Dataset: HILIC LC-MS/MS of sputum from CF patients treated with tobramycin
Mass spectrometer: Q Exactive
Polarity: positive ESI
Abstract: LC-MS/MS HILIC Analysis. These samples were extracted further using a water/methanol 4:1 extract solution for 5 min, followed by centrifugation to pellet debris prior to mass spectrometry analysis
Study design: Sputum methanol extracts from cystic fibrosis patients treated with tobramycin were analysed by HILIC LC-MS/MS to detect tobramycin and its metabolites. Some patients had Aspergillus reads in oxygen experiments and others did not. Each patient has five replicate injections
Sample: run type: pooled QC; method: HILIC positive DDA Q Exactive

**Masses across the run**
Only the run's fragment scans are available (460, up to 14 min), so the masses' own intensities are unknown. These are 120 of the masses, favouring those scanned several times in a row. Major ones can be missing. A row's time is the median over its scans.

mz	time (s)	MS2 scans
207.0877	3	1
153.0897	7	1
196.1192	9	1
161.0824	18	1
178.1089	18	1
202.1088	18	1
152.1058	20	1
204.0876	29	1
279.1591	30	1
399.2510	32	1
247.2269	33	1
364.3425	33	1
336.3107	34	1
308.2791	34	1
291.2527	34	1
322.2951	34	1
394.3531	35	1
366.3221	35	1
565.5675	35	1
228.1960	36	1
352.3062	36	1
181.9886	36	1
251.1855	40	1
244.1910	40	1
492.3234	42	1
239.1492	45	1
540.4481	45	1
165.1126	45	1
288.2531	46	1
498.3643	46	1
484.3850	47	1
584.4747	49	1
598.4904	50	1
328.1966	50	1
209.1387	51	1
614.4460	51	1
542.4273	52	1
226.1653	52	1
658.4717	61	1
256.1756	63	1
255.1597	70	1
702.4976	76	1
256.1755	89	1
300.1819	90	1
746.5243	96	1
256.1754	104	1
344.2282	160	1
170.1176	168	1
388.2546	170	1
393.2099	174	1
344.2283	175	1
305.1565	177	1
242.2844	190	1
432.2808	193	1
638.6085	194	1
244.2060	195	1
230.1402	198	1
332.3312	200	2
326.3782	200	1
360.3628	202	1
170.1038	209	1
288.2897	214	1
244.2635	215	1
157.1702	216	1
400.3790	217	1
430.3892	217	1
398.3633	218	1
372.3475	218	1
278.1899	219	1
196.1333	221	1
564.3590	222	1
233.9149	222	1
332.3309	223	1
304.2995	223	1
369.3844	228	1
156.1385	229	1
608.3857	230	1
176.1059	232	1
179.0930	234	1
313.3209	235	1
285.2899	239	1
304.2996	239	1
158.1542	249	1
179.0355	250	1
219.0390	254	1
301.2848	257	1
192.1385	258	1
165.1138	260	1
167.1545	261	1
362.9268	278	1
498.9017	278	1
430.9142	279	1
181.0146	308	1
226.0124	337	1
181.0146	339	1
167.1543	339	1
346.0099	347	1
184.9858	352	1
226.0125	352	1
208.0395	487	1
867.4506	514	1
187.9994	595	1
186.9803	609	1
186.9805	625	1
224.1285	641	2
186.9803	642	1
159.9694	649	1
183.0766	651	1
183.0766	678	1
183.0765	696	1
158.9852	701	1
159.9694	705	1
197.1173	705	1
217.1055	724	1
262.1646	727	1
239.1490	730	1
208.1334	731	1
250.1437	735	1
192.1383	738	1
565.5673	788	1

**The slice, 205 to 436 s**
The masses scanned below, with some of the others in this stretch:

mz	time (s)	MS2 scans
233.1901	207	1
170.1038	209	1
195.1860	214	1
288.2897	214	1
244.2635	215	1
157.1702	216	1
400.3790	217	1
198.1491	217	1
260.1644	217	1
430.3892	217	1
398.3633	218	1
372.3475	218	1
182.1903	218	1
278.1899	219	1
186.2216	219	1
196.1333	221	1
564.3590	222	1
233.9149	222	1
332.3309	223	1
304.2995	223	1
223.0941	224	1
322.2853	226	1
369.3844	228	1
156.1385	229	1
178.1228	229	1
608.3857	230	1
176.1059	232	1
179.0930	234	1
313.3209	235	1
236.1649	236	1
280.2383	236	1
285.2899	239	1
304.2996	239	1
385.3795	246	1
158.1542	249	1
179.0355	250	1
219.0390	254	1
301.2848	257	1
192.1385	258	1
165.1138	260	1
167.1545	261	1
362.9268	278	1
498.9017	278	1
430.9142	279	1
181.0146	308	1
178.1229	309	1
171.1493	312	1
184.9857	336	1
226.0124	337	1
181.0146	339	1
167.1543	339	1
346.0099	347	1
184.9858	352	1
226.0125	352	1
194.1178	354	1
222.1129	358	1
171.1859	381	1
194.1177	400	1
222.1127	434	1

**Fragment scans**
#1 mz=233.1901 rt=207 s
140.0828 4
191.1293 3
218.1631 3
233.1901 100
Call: Best ion formula, uncertain: C16H25O+.

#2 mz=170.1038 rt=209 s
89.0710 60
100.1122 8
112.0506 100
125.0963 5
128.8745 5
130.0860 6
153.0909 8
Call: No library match. Formula candidates: C6H12N5O+, score 0.37. Low-mass fragments fit 130.0860 C6H12NO2+, 112.0506 C4H6N3O+, 100.1122 C6H14N+, 89.0710 C3H9N2O+.

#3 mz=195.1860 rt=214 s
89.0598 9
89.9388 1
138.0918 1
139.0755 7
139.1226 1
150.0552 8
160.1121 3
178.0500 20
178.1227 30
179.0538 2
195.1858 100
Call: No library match. No confident formula.

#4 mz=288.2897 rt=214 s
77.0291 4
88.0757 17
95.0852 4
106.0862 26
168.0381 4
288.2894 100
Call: Ion formula C17H38NO2+; adduct and structure open. Estimated probability 1.00.
Peaks: 88.0757 = C4H10NO+; 95.0852 = C7H11+; 106.0862 = C4H12NO2+; 288.2894 = precursor

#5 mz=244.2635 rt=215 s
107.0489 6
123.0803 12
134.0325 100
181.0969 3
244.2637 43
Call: Best ion formula, uncertain: C15H34NO+. Some main peaks are unassigned, so the spectrum may be mixed.

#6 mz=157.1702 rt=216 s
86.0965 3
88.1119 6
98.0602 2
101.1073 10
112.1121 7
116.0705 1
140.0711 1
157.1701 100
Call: Likely formula C9H20N2 ([M+H]+, ion C9H21N2+). Estimated probability 0.81.
Peaks: 86.0965 = C5H12N+ (loss of C4H9N); 88.1119 = C5H14N+ (loss of C4H7N); 101.1073 = C5H13N2+ (loss of C4H8); 112.1121 = C7H14N+ (loss of C2H7N); 157.1701 = precursor

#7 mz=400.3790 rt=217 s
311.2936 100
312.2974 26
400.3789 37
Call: [M]+ of C24H50NO3; a weak lead is 2-hydroxyethyl-dimethyl-(2-octadecanoyloxyethyl)azanium, CCCCCCCCCCCCCCCCCC(=O)OCC[N+](C)(C)CCO or something close to it. Estimated probability 0.59.
Peaks: 311.2936 = C20H39O2+ (loss of C4H11NO); 400.3789 = precursor

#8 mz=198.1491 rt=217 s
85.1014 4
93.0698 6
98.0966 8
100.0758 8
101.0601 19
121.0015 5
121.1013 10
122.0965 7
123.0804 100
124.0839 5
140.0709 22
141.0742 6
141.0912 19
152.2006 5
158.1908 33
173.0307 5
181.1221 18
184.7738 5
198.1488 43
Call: Likely formula C11H19NO2 ([M+H]+, ion C11H20NO2+). Estimated probability 0.85.
Peaks: 85.1014 = C6H13+; 93.0698 = C7H9+; 98.0966 = C6H12N+; 100.0758 = C5H10NO+ (loss of C6H10O); 101.0601 = C5H9O2+ (loss of C6H11N); 121.1013 = C9H13+ (loss of C2H7NO2); 122.0965 = C8H12N+ (loss of C3H8O2); 123.0804 = C8H11O+ (loss of C3H9NO); 140.0709 = C7H10NO2+ (loss of C4H10); 141.0912 = C8H13O2+ (loss of C3H7N); 181.1221 = C11H17O2+ (loss of NH3); 198.1488 = precursor

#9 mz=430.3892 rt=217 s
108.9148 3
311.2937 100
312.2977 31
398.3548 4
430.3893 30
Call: Best ion formula, uncertain: C25H52NO4+. Estimated probability 0.83.
Peaks: 311.2937 = C20H39O2+; 430.3893 = precursor

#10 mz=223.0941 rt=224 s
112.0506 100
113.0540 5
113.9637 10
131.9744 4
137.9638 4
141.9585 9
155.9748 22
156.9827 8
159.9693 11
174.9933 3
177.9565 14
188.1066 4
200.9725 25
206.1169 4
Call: Ion formula C8H11N6O2+; adduct and structure open. Estimated probability 0.97. Class: Diazines.
Peaks: 112.0506 = C4H6N3O+

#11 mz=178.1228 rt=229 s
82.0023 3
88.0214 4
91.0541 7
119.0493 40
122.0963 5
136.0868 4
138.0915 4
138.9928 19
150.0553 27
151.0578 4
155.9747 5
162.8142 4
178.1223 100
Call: Ion formula C11H16NO+; adduct and structure open. Estimated probability 0.96.
Peaks: 91.0541 = C7H7+ (loss of C4H9NO); 119.0493 = C8H7O+ (loss of C3H9N); 122.0963 = C8H12N+ (loss of C3H4O); 138.0915 = C8H12NO+ (loss of C3H4); 178.1223 = precursor

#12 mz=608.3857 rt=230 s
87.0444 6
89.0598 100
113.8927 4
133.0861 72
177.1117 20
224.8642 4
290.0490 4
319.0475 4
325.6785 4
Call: C26H54O14, seen as [M+NH4]+; assigned to HO-PEG13-OH, OCCOCCOCCOCCOCCOCCOCCOCCOCCOCCOCCOCCOCCO. Estimated probability 0.96. Class: Organooxygen compounds.
Candidates for C26H54O14 [M+NH4]+, with the chance of each: HO-PEG13-OH, OCCOCCOCCOCCOCCOCCOCCOCCOCCOCCOCCOCCOCCO (96%); other (4%)
Peaks: 87.0444 = C4H7O2+; 89.0598 = C4H9O2+ from *CCOCCO; 133.0861 = C6H13O3+ from *CCOCCOCCO; 177.1117 = C8H17O4+ from *CCOCCOCCOCCO

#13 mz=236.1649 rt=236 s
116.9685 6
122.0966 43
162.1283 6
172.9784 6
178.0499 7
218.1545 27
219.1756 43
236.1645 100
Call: Likely formula C14H21NO2 ([M+H]+, ion C14H22NO2+). Estimated probability 0.71.
Peaks: 122.0966 = C8H12N+; 162.1283 = C11H16N+ (loss of C3H6O2); 218.1545 = C14H20NO+ (loss of H2O); 236.1645 = precursor

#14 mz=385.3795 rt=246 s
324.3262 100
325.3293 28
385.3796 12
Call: Likely formula C23H48N2O2 ([M+H]+, ion C23H49N2O2+). Estimated probability 0.93.
Candidates for C23H48N2O2 [M+H]+, with the chance of each: N,N-dimethyl-3-(octadecanoylamino)propan-1-amine oxide, CCCCCCCCCCCCCCCCCC(=O)NCCC[N+](C)(C)[O-] (21%); other (79%)
Peaks: 324.3262 = C21H42NO+ (loss of C2H7NO); 385.3796 = precursor

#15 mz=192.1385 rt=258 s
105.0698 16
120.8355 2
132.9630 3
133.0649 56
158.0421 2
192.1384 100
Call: Ion formula C12H18NO+; adduct and structure open. Estimated probability 0.99.
Peaks: 105.0698 = C8H9+ (loss of C4H9NO); 133.0649 = C9H9O+ (loss of C3H9N); 192.1384 = precursor

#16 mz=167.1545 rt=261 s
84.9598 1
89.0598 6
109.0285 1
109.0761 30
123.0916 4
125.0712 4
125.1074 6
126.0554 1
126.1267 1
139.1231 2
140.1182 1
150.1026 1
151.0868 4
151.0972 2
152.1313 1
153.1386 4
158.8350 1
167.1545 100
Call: Ion formula C10H19N2+; adduct and structure open. Estimated probability 0.99.
Peaks: 109.0761 = C6H9N2+ (loss of C4H10); 123.0916 = C7H11N2+ (loss of C3H8); 125.1074 = C7H13N2+ (loss of C3H6); 139.1231 = C8H15N2+ (loss of C2H4); 153.1386 = C9H17N2+ (loss of CH2); 167.1545 = precursor

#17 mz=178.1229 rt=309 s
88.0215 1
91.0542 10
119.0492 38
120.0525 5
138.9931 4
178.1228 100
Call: Ion formula C11H16NO+; adduct and structure open. Estimated probability 1.00.
Peaks: 91.0542 = C7H7+ (loss of C4H9NO); 119.0492 = C8H7O+ (loss of C3H9N); 178.1228 = precursor

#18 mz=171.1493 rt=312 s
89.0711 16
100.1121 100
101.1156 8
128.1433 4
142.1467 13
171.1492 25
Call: Likely formula C9H18N2O ([M+H]+, ion C9H19N2O+). This scan alone may not settle the call. Estimated probability 0.91.
Candidates for C9H18N2O [M+H]+, with the chance of each: 1-Cyclohexyl-3-ethylurea, CCNC(=O)NC1CCCCC1 (21%); 2-amino-N-cyclohexylpropanamide, CC(N)C(=O)NC1CCCCC1 (6%); other (73%)
Peaks: 89.0711 = C3H9N2O+ (loss of C6H10); 100.1121 = C6H14N+ (loss of C3H5NO); 171.1492 = precursor

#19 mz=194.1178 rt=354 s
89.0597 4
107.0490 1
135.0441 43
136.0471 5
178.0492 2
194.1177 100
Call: Ion formula C11H16NO2+; adduct and structure open. Estimated probability 0.99.
Peaks: 135.0441 = C8H7O2+ (loss of C3H9N); 194.1177 = precursor

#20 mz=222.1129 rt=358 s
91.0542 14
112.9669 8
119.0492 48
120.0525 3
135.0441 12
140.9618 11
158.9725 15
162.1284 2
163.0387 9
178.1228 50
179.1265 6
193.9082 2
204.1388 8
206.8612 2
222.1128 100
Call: Ion formula C12H16NO3+; adduct and structure open. Estimated probability 1.00.
Peaks: 91.0542 = C7H7+; 119.0492 = C8H7O+; 135.0441 = C8H7O2+ (loss of C4H9NO); 163.0387 = C9H7O3+ (loss of C3H9N); 178.1228 = C11H16NO+ (loss of CO2); 222.1128 = precursor

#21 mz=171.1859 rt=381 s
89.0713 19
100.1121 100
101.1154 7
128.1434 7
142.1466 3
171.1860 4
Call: Likely formula C10H22N2 ([M+H]+, ion C10H23N2+). Estimated probability 0.88.
Peaks: 100.1121 = C6H14N+ (loss of C4H9N); 128.1434 = C8H18N+ (loss of C2H5N); 171.1860 = precursor

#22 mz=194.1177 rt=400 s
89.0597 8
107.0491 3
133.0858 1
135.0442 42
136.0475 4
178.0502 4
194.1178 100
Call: Ion formula C11H16NO2+; adduct and structure open. Estimated probability 0.99.
Peaks: 107.0491 = C7H7O+ (loss of C4H9NO); 135.0442 = C8H7O2+ (loss of C3H9N); 194.1178 = precursor

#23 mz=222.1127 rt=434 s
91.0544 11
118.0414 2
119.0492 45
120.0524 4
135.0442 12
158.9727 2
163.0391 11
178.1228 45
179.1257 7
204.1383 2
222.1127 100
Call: Ion formula C12H16NO3+; adduct and structure open. Estimated probability 1.00.
Peaks: 91.0544 = C7H7+; 119.0492 = C8H7O+; 135.0442 = C8H7O2+ (loss of C4H9NO); 163.0391 = C9H7O3+ (loss of C3H9N); 178.1228 = C11H16NO+ (loss of CO2); 222.1127 = precursor

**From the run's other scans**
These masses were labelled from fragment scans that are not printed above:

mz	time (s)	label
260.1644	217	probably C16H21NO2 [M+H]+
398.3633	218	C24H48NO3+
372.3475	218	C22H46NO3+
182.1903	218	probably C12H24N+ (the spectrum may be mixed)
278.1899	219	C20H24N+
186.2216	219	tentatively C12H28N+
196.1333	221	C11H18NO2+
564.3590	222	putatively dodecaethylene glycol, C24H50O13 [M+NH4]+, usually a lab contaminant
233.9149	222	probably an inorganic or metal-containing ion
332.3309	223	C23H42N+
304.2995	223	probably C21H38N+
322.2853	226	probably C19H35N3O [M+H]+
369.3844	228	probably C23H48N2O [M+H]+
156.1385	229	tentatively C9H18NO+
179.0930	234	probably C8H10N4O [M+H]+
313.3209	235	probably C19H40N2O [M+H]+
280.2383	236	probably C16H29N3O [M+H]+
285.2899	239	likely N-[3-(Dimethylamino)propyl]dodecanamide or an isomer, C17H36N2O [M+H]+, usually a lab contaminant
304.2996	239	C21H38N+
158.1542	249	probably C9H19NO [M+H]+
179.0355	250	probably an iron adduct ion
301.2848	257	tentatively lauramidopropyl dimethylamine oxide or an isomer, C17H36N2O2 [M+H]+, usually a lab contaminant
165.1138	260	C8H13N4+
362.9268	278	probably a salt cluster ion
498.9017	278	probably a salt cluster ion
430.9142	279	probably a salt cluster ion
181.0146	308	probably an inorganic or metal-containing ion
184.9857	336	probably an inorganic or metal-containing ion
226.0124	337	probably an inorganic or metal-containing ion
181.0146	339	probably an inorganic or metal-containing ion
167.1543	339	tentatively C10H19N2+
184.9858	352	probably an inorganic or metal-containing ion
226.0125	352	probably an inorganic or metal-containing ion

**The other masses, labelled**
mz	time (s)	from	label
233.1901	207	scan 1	tentatively C16H25O+
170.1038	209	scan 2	not assigned
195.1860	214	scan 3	not assigned
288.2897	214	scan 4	C17H38NO2+
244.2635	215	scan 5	tentatively C15H34NO+ (the spectrum may be mixed)
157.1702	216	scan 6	probably C9H20N2 [M+H]+
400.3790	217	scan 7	tentatively 2-hydroxyethyl-dimethyl-(2-octadecanoyloxyethyl)azanium or an isomer, C24H50NO3 [M]+, usually a lab contaminant
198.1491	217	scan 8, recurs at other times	probably C11H19NO2 [M+H]+ (perhaps background, or a peak's tail)
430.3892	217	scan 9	tentatively C25H52NO4+
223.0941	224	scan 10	C8H11N6O2+
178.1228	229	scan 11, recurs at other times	C11H16NO+ (perhaps background, or a peak's tail)
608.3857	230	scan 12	HO-PEG13-OH, C26H54O14 [M+NH4]+, usually a lab contaminant
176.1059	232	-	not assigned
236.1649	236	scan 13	probably C14H21NO2 [M+H]+
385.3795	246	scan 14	probably C23H48N2O2 [M+H]+
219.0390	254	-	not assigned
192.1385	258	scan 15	C12H18NO+
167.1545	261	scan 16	C10H19N2+
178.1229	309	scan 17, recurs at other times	C11H16NO+ (perhaps background, or a peak's tail)
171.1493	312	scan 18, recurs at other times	probably C9H18N2O [M+H]+ (perhaps background, or a peak's tail)
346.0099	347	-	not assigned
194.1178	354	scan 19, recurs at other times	C11H16NO2+ (perhaps background, or a peak's tail)
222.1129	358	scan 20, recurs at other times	C12H16NO3+ (perhaps background, or a peak's tail)
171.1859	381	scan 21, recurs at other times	probably C10H22N2 [M+H]+ (perhaps background, or a peak's tail)
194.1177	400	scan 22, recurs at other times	C11H16NO2+ (perhaps background, or a peak's tail)
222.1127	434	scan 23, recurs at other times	C12H16NO3+ (perhaps background, or a peak's tail)